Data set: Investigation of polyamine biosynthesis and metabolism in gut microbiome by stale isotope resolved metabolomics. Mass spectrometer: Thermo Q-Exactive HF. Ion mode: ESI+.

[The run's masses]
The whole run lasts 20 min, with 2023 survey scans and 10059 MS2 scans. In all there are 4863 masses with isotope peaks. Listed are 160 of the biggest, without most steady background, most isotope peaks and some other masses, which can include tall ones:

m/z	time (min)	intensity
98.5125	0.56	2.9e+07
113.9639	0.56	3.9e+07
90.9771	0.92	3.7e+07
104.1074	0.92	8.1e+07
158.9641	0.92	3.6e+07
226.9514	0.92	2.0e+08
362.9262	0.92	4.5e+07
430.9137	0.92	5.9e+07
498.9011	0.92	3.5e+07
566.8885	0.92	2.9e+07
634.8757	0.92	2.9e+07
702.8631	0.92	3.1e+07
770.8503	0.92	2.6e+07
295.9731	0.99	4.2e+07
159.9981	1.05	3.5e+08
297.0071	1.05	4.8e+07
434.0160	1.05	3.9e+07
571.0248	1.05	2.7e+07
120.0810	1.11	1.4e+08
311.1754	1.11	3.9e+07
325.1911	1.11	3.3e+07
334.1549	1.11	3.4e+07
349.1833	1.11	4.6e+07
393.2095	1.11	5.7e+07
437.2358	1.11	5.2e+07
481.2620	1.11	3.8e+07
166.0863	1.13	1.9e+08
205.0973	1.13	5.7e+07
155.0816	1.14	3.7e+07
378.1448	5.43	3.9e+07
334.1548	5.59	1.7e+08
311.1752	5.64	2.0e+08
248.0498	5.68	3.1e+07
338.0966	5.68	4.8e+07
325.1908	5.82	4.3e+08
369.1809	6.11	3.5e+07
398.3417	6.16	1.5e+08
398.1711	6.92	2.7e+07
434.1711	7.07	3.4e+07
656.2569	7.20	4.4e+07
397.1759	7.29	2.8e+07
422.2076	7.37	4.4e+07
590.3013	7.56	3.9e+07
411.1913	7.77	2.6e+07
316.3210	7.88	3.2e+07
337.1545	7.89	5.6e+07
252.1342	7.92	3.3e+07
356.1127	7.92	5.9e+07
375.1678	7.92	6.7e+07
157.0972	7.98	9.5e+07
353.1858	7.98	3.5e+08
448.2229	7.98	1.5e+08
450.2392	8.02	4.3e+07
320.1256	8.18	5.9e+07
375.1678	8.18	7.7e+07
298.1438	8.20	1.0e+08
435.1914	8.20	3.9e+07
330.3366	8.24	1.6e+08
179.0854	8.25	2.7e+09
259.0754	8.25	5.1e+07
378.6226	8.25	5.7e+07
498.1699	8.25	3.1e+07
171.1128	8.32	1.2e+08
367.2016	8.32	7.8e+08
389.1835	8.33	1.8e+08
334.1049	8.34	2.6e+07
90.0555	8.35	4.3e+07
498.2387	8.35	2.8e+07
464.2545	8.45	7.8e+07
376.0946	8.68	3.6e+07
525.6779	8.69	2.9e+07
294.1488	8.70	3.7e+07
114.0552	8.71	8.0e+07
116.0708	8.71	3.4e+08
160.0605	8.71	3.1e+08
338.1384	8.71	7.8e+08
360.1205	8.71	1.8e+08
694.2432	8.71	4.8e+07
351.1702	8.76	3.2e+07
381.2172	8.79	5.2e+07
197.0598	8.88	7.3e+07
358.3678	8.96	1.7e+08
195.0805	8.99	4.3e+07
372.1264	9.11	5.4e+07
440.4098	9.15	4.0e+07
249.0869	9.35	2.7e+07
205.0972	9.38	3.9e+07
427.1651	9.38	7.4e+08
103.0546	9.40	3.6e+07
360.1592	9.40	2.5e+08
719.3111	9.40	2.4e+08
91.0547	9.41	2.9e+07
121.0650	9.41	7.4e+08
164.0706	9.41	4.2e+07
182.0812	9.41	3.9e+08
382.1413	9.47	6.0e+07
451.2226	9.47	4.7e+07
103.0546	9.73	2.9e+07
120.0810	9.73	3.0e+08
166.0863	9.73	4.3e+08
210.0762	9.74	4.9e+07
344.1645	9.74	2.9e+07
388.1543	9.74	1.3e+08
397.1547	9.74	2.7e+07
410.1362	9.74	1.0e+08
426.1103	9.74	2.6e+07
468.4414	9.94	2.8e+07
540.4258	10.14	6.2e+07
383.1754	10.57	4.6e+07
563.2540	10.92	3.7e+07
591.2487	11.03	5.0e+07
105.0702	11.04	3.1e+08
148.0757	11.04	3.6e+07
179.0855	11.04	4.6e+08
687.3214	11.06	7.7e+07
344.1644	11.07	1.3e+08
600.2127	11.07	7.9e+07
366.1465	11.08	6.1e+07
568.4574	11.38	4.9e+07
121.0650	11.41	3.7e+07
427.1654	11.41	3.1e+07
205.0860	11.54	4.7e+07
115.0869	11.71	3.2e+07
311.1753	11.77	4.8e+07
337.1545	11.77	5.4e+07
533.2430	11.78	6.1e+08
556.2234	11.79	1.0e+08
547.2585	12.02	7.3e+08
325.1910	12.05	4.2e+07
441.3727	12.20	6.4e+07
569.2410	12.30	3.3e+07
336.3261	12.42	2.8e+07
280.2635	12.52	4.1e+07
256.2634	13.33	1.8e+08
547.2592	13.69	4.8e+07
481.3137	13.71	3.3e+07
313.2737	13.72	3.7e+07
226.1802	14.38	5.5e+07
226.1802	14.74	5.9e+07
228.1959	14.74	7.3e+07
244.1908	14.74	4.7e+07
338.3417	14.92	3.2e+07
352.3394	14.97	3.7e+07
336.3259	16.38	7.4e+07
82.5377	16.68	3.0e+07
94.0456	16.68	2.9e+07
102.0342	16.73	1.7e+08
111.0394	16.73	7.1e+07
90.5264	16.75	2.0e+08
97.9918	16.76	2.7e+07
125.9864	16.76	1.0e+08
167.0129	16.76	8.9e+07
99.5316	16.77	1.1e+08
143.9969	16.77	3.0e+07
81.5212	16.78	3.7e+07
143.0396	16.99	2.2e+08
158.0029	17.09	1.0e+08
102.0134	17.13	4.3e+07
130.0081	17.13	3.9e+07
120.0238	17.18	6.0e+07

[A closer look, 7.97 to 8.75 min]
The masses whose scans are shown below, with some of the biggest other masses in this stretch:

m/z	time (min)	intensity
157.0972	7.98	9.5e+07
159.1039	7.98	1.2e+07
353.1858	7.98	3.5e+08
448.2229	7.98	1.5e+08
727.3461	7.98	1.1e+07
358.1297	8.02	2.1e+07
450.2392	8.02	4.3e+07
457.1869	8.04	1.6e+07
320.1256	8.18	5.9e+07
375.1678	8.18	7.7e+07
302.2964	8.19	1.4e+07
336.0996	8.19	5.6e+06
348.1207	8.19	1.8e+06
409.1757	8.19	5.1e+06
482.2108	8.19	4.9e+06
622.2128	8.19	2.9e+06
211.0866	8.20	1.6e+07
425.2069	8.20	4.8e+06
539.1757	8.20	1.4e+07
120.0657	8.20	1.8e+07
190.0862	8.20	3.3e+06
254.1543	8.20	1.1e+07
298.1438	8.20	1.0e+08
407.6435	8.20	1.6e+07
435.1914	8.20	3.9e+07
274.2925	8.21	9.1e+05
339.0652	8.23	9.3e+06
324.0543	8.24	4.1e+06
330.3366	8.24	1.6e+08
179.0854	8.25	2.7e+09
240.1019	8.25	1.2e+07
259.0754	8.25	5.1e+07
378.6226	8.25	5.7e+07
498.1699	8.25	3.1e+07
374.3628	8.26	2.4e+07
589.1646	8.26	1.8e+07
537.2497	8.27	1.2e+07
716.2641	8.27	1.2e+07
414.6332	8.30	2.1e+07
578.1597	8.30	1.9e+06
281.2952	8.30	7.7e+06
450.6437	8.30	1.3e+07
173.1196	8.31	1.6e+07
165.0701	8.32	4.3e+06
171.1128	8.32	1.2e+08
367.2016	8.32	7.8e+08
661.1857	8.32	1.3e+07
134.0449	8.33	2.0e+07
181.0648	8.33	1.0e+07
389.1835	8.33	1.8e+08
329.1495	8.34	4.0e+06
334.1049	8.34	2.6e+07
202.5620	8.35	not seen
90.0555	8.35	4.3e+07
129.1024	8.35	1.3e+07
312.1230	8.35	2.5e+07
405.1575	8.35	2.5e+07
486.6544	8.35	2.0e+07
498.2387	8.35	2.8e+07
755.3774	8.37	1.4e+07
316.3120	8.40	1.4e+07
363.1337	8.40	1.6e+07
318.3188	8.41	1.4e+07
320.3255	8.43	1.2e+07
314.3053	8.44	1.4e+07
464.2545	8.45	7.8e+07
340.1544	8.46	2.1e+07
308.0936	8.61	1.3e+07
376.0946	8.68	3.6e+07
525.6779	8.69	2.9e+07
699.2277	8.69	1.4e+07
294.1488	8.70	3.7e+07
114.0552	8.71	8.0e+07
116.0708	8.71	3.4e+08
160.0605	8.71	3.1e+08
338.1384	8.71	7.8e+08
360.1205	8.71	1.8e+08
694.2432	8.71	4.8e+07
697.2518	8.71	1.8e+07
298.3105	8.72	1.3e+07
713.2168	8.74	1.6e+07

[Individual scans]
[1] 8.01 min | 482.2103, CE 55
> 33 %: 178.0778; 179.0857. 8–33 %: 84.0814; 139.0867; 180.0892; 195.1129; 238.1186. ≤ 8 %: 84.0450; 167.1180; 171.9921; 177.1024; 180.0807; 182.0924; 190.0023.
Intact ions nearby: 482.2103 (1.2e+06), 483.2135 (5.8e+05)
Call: Low-mass fragments fit 139.0867 C7H11N2O+, 84.0814 C5H10N+. Formula: undetermined. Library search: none.

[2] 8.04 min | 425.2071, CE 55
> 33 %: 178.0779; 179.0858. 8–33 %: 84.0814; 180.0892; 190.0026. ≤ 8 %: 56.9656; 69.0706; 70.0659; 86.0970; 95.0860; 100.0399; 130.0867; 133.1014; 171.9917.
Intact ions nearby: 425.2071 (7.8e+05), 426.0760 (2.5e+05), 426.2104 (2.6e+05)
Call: Ion C24H29N2O5+, likely [M+H]+ of C24H28N2O5; structure open. Estimated probability 0.90. Likely class: Fluorenes.
Fragment ions: m/z 179.0858 C14H11+; m/z 178.0779 C14H10+•; m/z 100.0399 C4H6NO2+; m/z 86.0970 C5H12N+; m/z 84.0814 C5H10N+; m/z 70.0659 C4H8N+

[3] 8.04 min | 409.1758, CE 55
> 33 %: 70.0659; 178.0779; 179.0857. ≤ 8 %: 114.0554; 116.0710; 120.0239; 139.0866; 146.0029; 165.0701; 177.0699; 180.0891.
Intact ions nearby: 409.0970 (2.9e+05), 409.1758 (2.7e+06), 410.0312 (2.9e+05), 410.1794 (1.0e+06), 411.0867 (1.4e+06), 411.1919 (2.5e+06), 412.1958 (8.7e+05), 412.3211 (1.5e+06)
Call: [M+H]+ of C23H24N2O5; a weak lead is CC(NC(=O)OCC1c2ccccc2-c2ccccc21)C(=O)N1CCCC1C(=O)O or something close to it. Estimated probability 0.52.
Structure candidates for C23H24N2O5 [M+H]+, most likely first: CC(NC(=O)OCC1c2ccccc2-c2ccccc21)C(=O)N1CCCC1C(=O)O, p=0.40; not listed, p=0.60
Fragment ions: m/z 179.0857 C14H11+; m/z 178.0779 C14H10+•; m/z 70.0659 C4H8N+

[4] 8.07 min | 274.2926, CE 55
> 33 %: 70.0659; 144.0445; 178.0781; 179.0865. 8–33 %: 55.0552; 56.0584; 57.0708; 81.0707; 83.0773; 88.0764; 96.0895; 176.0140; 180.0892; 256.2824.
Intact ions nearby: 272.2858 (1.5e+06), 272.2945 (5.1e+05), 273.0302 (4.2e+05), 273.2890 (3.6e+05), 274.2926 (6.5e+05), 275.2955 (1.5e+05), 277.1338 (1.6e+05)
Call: Losses from the precursor: H2O to 256.2824. Formula: undetermined. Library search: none.

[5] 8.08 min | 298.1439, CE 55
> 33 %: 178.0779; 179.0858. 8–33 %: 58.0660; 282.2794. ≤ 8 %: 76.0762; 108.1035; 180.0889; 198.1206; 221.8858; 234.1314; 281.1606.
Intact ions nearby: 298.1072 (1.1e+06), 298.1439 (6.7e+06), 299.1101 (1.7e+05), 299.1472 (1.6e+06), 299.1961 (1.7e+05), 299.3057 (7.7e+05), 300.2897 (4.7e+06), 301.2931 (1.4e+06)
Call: The ion is C18H20NO3+. Estimated probability 0.99. Likely class: Fluorenes.
Structure candidates, most likely first: 9H-fluoren-9-ylmethyl N-(1-hydroxypropan-2-yl)carbamate, CC(CO)NC(=O)OCC1c2ccccc2-c2ccccc21 as [M+H]+, p=0.13; 9H-fluoren-9-ylmethyl prop-2-enyl carbonate, C=CCOC(=O)OCC1c2ccccc2-c2ccccc21 as [M+NH4]+, p=0.08; not listed, p=0.79
Fragment ions: m/z 179.0858 C14H11+; m/z 178.0779 C14H10+•; m/z 58.0660 C3H8N+

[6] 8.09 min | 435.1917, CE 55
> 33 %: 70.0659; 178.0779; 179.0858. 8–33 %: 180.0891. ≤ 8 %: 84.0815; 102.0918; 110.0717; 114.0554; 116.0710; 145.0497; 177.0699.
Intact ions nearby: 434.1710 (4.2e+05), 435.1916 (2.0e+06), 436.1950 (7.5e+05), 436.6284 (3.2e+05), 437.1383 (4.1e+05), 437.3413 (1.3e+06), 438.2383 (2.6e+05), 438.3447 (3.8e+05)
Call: The ion is C25H27N2O5+. Estimated probability 0.99. Likely class: Fluorenes.
Fragment ions: m/z 179.0858 C14H11+; m/z 178.0779 C14H10+•; m/z 116.0710 C5H10NO2+; m/z 114.0554 C5H8NO2+; m/z 70.0659 C4H8N+

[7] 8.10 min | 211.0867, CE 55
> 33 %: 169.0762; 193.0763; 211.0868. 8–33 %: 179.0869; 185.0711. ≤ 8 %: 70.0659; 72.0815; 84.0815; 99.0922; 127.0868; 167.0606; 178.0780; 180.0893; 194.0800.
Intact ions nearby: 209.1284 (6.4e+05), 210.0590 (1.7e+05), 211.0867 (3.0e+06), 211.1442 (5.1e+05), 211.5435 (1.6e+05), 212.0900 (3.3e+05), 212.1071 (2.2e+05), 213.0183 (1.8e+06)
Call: Formula C13H10N2O, ion [M+H]+. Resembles 1-acetyl beta carboline (CC(=O)c1nccc2c1[nH]c1ccccc12) but not peak for peak; possibly an isomer.
Fragment ions: m/z 211.0868 C13H11N2O+ (precursor); m/z 193.0763 C13H9N2+; m/z 185.0711 C11H9N2O+; m/z 169.0762 C11H9N2+; m/z 167.0606 C11H7N2+

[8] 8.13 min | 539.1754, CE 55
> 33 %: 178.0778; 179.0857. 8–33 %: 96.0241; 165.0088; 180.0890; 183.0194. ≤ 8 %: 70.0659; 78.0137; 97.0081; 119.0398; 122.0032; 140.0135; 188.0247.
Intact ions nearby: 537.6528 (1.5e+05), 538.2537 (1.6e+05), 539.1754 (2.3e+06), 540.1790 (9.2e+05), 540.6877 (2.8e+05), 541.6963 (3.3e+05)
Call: Formula: undetermined. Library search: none.

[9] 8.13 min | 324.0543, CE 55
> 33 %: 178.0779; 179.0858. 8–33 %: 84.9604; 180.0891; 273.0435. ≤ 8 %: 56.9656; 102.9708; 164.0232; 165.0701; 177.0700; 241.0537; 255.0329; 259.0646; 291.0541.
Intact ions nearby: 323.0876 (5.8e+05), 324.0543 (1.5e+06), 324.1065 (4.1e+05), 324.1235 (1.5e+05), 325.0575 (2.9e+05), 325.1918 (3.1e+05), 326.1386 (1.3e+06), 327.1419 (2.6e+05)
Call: Probably not a sample metabolite as such: calcium adduct ion, CaC16H14NO4+. Estimated probability 0.53.

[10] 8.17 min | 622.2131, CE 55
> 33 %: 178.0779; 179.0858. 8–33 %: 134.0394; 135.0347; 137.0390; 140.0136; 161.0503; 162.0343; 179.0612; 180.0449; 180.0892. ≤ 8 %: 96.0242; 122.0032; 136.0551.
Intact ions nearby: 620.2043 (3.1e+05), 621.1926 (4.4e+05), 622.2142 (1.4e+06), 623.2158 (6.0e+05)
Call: Formula: undetermined. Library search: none.

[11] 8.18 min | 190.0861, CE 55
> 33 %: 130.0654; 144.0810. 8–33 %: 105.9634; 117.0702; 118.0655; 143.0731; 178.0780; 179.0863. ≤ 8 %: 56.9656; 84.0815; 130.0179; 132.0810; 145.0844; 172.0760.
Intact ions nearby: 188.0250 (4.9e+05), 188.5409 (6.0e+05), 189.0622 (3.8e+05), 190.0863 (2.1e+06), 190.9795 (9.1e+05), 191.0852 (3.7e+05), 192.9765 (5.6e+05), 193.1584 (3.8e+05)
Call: Ion C11H12NO2+, likely [M+H]+ of C11H11NO2; structure open. Estimated probability 0.87. Likely class: Indoles and derivatives.
Structure candidates for C11H11NO2 [M+H]+, most likely first: 2-hydroxy-3-(1H-indol-3-yl)propanal, O=CC(O)Cc1c[nH]c2ccccc12, p=0.12; 2-hydroxy-3-(1H-indol-2-yl)propanal, O=CC(O)Cc1cc2ccccc2[nH]1, p=0.05; not listed, p=0.83
Fragment ions: m/z 172.0760 C11H10NO+; m/z 144.0810 C10H10N+; m/z 143.0731 C10H9N+•; m/z 132.0810 C9H10N+; m/z 130.0654 C9H8N+; m/z 118.0655 C8H8N+; m/z 117.0702 C9H9+

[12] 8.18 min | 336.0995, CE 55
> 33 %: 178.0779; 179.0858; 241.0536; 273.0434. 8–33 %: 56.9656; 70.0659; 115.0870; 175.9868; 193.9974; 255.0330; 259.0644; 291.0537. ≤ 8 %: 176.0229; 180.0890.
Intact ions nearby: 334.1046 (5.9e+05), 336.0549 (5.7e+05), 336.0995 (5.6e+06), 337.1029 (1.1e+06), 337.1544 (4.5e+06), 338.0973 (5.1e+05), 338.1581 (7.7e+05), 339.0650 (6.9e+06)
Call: Comes out with scan 5, and together they fit one molecule, C18H19NO3, as [M+H]+ there and [M+K]+ here. That would make the ion C18H19KNO3+.
Fragment ions: m/z 179.0858 C14H11+; m/z 178.0779 C14H10+•; m/z 175.9868 C7H5KO3+•; m/z 70.0659 C4H8N+

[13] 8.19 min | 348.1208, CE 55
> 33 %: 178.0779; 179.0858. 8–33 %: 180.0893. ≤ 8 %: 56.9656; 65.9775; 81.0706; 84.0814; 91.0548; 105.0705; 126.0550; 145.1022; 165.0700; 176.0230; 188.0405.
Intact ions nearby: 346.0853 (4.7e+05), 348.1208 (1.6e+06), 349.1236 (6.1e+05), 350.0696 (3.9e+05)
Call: Ion C19H19NNaO4+, likely [M+Na]+ of C19H19NO4; structure open. Estimated probability 0.82. Likely class: Fluorenes.
Structure candidates for C19H19NO4 [M+Na]+, most likely first: Fmoc-N-Me-Ala-OH, CC(C(=O)O)N(C)C(=O)OCC1c2ccccc2-c2ccccc21, p=0.19; Fmoc-Abu-OH, CCC(NC(=O)OCC1c2ccccc2-c2ccccc21)C(=O)O, p=0.10; 3-(9H-fluoren-9-ylmethoxycarbonylamino)butanoic acid, CC(CC(=O)O)NC(=O)OCC1c2ccccc2-c2ccccc21, p=0.08; Fmoc-GABA-OH, O=C(O)CCCNC(=O)OCC1c2ccccc2-c2ccccc21, p=0.08; COC(=O)C(C)NC(=O)OCC1c2ccccc2-c2ccccc21, p=0.06; not listed, p=0.49
Fragment ions: m/z 179.0858 C14H11+; m/z 178.0779 C14H10+•

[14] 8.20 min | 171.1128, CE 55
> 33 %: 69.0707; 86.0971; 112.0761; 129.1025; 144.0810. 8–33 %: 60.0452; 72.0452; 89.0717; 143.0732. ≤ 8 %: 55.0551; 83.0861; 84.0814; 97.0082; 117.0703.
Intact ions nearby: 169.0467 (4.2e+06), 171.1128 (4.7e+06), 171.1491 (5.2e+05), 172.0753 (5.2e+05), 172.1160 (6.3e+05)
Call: Ion C8H15N2O2+, likely [M+H]+ of C8H14N2O2; structure open. Estimated probability 0.85.
Fragment ions: m/z 129.1025 C6H13N2O+; m/z 112.0761 C6H10NO+; m/z 89.0717 C3H9N2O+; m/z 86.0971 C5H12N+; m/z 84.0814 C5H10N+; m/z 83.0861 C6H11+; m/z 72.0452 C3H6NO+; m/z 69.0707 C5H9+; m/z 60.0452 C2H6NO+; m/z 55.0551 C4H7+

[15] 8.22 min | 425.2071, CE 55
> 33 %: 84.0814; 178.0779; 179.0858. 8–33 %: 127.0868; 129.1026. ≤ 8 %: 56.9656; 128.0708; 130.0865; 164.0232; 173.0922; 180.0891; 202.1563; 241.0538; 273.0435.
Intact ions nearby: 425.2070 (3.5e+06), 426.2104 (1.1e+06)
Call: Ion C24H29N2O5+, likely [M+H]+ of C24H28N2O5; structure open. Estimated probability 0.90. Likely class: Fluorenes.
Fragment ions: m/z 179.0858 C14H11+; m/z 178.0779 C14H10+•; m/z 130.0865 C6H12NO2+; m/z 129.1026 C6H13N2O+; m/z 128.0708 C6H10NO2+; m/z 127.0868 C6H11N2O+; m/z 84.0814 C5H10N+

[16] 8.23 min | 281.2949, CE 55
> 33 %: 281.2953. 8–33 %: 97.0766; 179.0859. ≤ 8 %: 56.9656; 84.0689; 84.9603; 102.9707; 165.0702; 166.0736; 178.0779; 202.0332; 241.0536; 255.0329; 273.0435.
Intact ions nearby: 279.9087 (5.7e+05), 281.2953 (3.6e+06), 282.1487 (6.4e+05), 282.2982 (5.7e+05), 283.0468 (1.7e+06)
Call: Low-mass fragments fit 97.0766 C5H9N2+. Formula: undetermined. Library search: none.

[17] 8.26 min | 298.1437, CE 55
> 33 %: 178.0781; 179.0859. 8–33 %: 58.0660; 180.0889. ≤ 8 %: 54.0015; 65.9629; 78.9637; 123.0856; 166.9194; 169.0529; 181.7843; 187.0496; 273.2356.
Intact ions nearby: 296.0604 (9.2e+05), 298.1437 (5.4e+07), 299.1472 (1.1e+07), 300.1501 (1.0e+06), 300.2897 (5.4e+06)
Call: The ion is C18H20NO3+. Estimated probability 0.99.
Structure candidates, most likely first: 9H-fluoren-9-ylmethyl N-(1-hydroxypropan-2-yl)carbamate, CC(CO)NC(=O)OCC1c2ccccc2-c2ccccc21 as [M+H]+, p=0.13; 9H-fluoren-9-ylmethyl prop-2-enyl carbonate, C=CCOC(=O)OCC1c2ccccc2-c2ccccc21 as [M+NH4]+, p=0.08; not listed, p=0.79
Fragment ions: m/z 179.0859 C14H11+; m/z 178.0781 C14H10+•; m/z 58.0660 C3H8N+

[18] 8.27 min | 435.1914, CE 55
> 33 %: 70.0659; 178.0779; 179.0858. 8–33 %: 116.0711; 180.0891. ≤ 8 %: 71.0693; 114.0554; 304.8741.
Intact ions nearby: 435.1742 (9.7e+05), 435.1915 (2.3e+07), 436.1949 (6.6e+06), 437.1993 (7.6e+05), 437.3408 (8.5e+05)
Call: The ion is C25H27N2O5+. Estimated probability 0.99.
Fragment ions: m/z 179.0858 C14H11+; m/z 178.0779 C14H10+•; m/z 116.0711 C5H10NO2+; m/z 114.0554 C5H8NO2+; m/z 70.0659 C4H8N+

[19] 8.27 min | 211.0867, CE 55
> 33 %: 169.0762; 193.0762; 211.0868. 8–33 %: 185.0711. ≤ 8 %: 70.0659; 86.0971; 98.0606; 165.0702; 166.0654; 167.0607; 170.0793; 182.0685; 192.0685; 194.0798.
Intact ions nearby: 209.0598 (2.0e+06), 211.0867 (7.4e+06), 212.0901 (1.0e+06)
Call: C13H10N2O, seen as [M+H]+. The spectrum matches 1-acetyl beta carboline, CC(=O)c1nccc2c1[nH]c1ccccc12 (MSI level 2).
Fragment ions: m/z 211.0868 C13H11N2O+ (precursor); m/z 193.0762 C13H9N2+; m/z 185.0711 C11H9N2O+; m/z 169.0762 C11H9N2+; m/z 167.0607 C11H7N2+; m/z 166.0654 C12H8N+

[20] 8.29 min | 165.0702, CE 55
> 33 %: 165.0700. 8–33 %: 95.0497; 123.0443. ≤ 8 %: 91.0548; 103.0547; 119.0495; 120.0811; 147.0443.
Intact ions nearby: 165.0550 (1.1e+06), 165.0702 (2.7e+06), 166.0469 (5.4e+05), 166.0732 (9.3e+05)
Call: The ion is C13H9+. Possibly formed in the source.

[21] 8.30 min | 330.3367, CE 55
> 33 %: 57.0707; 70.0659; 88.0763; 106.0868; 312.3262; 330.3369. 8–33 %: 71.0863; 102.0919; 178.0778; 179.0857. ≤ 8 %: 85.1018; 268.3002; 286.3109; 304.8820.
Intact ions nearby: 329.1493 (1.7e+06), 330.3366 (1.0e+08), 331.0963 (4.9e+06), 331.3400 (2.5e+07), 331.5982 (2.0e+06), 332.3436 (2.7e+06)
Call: The ion is C20H44NO2+. Estimated probability 1.00.
Fragment ions: m/z 330.3369 C20H44NO2+ (precursor); m/z 286.3109 C18H40NO+; m/z 268.3002 C18H38N+; m/z 85.1018 C6H13+; m/z 71.0863 C5H11+; m/z 57.0707 C4H9+

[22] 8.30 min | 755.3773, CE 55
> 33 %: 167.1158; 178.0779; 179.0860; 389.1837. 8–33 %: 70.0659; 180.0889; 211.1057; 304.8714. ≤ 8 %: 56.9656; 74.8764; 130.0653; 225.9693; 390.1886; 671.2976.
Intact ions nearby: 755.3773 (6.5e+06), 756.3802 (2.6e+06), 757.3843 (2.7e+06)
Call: Ion C44H52N4NaO6+, likely [2M+Na]+ of C22H26N2O3; structure open. Another ion of the same compound would help confirm this. Estimated probability 0.92.
Fragment ions: m/z 389.1837 C19H25N4O5+; m/z 211.1057 C8H16N2NaO3+; m/z 179.0860 C14H11+; m/z 178.0779 C14H10+•; m/z 167.1158 C7H16N2NaO+; m/z 130.0653 C9H8N+; m/z 70.0659 C4H8N+

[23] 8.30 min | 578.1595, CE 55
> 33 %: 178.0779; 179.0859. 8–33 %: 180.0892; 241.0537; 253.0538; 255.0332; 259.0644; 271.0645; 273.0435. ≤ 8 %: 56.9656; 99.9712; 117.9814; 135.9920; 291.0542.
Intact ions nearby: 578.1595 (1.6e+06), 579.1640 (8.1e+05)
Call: Formula: undetermined. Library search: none.

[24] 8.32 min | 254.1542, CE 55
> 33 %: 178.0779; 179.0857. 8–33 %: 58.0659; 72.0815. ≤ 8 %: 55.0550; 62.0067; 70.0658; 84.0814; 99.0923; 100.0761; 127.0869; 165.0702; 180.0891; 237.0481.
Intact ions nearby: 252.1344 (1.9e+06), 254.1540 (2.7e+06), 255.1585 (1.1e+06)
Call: The ion is C17H20NO+. Estimated probability 0.98.
Fragment ions: m/z 179.0857 C14H11+; m/z 178.0779 C14H10+•; m/z 84.0814 C5H10N+; m/z 72.0815 C4H10N+; m/z 58.0659 C3H8N+

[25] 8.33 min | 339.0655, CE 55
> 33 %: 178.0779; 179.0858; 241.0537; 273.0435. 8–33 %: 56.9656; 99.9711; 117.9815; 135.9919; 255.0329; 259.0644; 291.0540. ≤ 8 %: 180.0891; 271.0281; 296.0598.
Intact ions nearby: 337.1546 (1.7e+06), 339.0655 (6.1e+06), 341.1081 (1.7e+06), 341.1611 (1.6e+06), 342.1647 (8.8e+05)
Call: Probably not a sample metabolite as such: calcium adduct ion, CaC16H15N2O4+. Estimated probability 0.50.

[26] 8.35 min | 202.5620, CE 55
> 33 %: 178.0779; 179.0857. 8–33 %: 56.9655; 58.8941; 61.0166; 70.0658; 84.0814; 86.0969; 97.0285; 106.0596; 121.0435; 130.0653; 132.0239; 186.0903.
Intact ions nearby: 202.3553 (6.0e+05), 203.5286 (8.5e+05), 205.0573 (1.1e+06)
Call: Formula: undetermined. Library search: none.

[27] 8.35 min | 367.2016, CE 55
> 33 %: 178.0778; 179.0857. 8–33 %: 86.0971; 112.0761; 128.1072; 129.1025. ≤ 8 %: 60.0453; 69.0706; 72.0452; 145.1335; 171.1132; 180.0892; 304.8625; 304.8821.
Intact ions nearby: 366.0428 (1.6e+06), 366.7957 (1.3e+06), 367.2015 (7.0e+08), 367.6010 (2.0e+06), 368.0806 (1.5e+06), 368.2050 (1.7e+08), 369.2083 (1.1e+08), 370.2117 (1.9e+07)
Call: Comes out with scan 22, and together they fit one molecule, C22H26N2O3, as [2M+Na]+ there and [M+H]+ here. So this ion is probably C22H27N2O3+.
Structure candidates for C22H26N2O3 [M+H]+, most likely first: CC(=O)NCCCCCNC(=O)OCC1c2ccccc2-c2ccccc21 (in silico), p=0.22; not listed, p=0.78
Fragment ions: m/z 179.0857 C14H11+; m/z 178.0778 C14H10+•; m/z 129.1025 C6H13N2O+; m/z 128.1072 C7H14NO+; m/z 112.0761 C6H10NO+; m/z 86.0971 C5H12N+; m/z 69.0706 C5H9+

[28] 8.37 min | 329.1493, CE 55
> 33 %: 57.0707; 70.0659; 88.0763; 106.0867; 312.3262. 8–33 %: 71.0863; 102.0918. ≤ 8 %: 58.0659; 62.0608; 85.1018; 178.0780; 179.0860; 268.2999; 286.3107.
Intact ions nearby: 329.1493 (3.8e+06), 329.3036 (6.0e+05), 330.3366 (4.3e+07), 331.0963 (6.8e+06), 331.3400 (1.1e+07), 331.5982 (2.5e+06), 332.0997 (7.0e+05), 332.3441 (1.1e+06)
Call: Tentative composition C18H21N2O4+. Estimated probability 0.51.
Fragment ions: m/z 179.0860 C14H11+; m/z 106.0867 C4H12NO2+; m/z 102.0918 C5H12NO+; m/z 88.0763 C4H10NO+; m/z 85.1018 C6H13+; m/z 71.0863 C5H11+; m/z 70.0659 C4H8N+; m/z 58.0659 C3H8N+; m/z 57.0707 C4H9+

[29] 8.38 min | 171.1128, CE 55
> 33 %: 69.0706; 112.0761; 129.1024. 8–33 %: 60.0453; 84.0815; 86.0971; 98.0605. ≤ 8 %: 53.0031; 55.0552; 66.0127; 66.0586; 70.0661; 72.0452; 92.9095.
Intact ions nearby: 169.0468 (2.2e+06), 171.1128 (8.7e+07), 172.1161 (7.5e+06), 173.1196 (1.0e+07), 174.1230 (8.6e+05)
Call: Ion C8H15N2O2+, likely [M+H]+ of C8H14N2O2; structure open. Estimated probability 0.86.
Fragment ions: m/z 129.1024 C6H13N2O+; m/z 112.0761 C6H10NO+; m/z 98.0605 C5H8NO+; m/z 86.0971 C5H12N+; m/z 84.0815 C5H10N+; m/z 72.0452 C3H6NO+; m/z 70.0661 C4H8N+; m/z 69.0706 C5H9+; m/z 60.0453 C2H6NO+

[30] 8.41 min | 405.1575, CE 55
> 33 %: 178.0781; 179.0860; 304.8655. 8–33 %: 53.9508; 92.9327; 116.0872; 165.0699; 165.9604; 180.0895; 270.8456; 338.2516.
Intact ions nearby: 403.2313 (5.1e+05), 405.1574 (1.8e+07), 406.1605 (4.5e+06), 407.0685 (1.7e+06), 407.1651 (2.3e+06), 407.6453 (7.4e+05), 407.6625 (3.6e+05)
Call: Comes out with scan 22, and together they fit one molecule, C22H26N2O3, as [2M+Na]+ there and [M+K]+ here. The ion is then C22H26KN2O3+.

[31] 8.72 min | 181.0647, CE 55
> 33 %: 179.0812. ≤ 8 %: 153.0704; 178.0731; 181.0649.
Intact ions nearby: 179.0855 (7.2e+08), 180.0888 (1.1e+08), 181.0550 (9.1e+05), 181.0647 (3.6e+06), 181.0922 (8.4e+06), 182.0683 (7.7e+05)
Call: Ion C13H9O+, likely [M+H]+ of C13H8O; structure open. Some main peaks are unassigned, so the spectrum may be mixed. The spectrum may be mixed.

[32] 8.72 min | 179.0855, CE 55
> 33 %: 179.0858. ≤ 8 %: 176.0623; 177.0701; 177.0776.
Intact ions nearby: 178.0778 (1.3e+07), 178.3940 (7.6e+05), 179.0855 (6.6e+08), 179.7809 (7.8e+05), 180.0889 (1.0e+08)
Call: The ion is C14H11+. Possibly formed in the source.

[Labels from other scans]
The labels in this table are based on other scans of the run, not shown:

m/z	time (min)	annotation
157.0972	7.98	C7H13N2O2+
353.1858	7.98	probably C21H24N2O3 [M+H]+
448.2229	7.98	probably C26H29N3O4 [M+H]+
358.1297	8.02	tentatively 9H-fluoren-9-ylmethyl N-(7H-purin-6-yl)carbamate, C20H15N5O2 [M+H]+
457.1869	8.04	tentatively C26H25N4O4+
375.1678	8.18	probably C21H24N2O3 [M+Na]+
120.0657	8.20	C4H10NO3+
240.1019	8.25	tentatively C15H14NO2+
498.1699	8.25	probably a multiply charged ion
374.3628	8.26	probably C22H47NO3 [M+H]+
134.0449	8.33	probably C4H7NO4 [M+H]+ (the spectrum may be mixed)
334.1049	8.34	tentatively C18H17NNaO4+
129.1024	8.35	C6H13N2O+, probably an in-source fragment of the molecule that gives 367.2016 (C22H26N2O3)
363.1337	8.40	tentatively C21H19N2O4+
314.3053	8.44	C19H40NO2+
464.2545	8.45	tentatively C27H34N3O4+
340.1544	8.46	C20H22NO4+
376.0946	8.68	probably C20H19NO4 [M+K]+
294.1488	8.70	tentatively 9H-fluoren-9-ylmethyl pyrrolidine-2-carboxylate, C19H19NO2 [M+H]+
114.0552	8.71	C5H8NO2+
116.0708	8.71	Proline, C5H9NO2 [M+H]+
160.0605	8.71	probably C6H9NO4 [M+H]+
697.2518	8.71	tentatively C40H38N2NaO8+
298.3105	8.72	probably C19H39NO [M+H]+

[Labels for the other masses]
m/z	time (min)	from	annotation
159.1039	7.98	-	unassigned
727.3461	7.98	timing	probably [2M+Na]+ of the molecule that gives 353.1858 (C21H24N2O3)
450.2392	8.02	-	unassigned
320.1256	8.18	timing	probably [M+Na]+ of the molecule that gives 298.1438 (C18H19NO3)
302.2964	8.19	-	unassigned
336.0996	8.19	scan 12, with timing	probably [M+K]+ of the molecule that gives 298.1438 (C18H19NO3)
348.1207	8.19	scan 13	probably C19H19NO4 [M+Na]+
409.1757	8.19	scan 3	tentatively CC(NC(=O)OCC1c2ccccc2-c2ccccc21)C(=O)N1CCCC1C(=O)O or an isomer, C23H24N2O5 [M+H]+
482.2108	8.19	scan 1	unassigned
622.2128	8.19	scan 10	unassigned
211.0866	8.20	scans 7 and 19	putatively 1-acetyl beta carboline, C13H10N2O [M+H]+
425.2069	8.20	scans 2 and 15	probably C24H28N2O5 [M+H]+
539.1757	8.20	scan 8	unassigned
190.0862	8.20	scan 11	probably C11H11NO2 [M+H]+
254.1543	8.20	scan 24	C17H20NO+
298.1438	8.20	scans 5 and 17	C18H20NO3+, which with 320.1256 and 336.0996 fits [M+H]+ of C18H19NO3
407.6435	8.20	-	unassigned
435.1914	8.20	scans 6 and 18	C25H27N2O5+
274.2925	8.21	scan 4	unassigned
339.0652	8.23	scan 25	probably a calcium adduct ion
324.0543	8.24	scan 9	probably a calcium adduct ion
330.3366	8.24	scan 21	C20H44NO2+
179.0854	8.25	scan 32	probably C14H11+
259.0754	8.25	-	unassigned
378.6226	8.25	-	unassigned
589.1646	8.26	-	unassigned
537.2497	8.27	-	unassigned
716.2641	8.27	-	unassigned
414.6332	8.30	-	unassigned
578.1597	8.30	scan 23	unassigned
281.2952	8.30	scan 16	unassigned
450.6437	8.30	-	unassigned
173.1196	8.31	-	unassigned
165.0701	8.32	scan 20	probably C13H9+
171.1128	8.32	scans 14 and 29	probably C8H14N2O2 [M+H]+
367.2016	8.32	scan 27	probably C22H26N2O3 [M+H]+
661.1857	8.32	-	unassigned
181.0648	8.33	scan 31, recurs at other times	probably C13H8O [M+H]+ (the spectrum may be mixed) (perhaps background, or a peak's tail)
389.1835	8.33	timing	probably [M+Na]+ of the molecule that gives 367.2016 (C22H26N2O3)
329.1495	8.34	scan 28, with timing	probably [M+NH4]+ of the molecule that gives 334.1049 (tentatively C18H17NO4)
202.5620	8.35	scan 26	unassigned
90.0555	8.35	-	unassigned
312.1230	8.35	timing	probably [M+H]+ of the molecule that gives 334.1049 (tentatively C18H17NO4)
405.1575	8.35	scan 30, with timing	probably [M+K]+ of the molecule that gives 367.2016 (C22H26N2O3)
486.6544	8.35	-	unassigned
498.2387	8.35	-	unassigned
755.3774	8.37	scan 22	probably C22H26N2O3 [2M+Na]+
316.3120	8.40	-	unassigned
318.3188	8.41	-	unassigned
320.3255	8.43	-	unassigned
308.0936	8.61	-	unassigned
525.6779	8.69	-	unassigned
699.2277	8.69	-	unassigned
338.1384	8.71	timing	probably [M+H]+ of the molecule that gives 376.0946 (C20H19NO4)
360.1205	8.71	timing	probably [M+Na]+ of the molecule that gives 376.0946 (C20H19NO4)
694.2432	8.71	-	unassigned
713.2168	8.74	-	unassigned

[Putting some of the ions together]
- At 7.98 min, 2 masses probably come from one molecule, C21H24N2O3: 353.1858 [M+H]+ and 727.3461 [2M+Na]+.
- At 8.20 min, 3 masses probably come from one molecule, C18H19NO3: 298.1438 [M+H]+, 320.1256 [M+Na]+ and 336.0996 [M+K]+.
- At 8.32 min, 4 masses probably come from one molecule, C22H26N2O3: 367.2016 [M+H]+, 389.1835 [M+Na]+, 405.1575 [M+K]+ and 129.1024 fragment.
- At 8.34 min, 3 masses probably come from one molecule, C18H17NO4: 334.1049 [M+Na]+, 312.1230 [M+H]+ and 329.1495 [M+NH4]+.
- At 8.68 min, 3 masses probably come from one molecule, C20H19NO4: 376.0946 [M+K]+, 338.1384 [M+H]+ and 360.1205 [M+Na]+.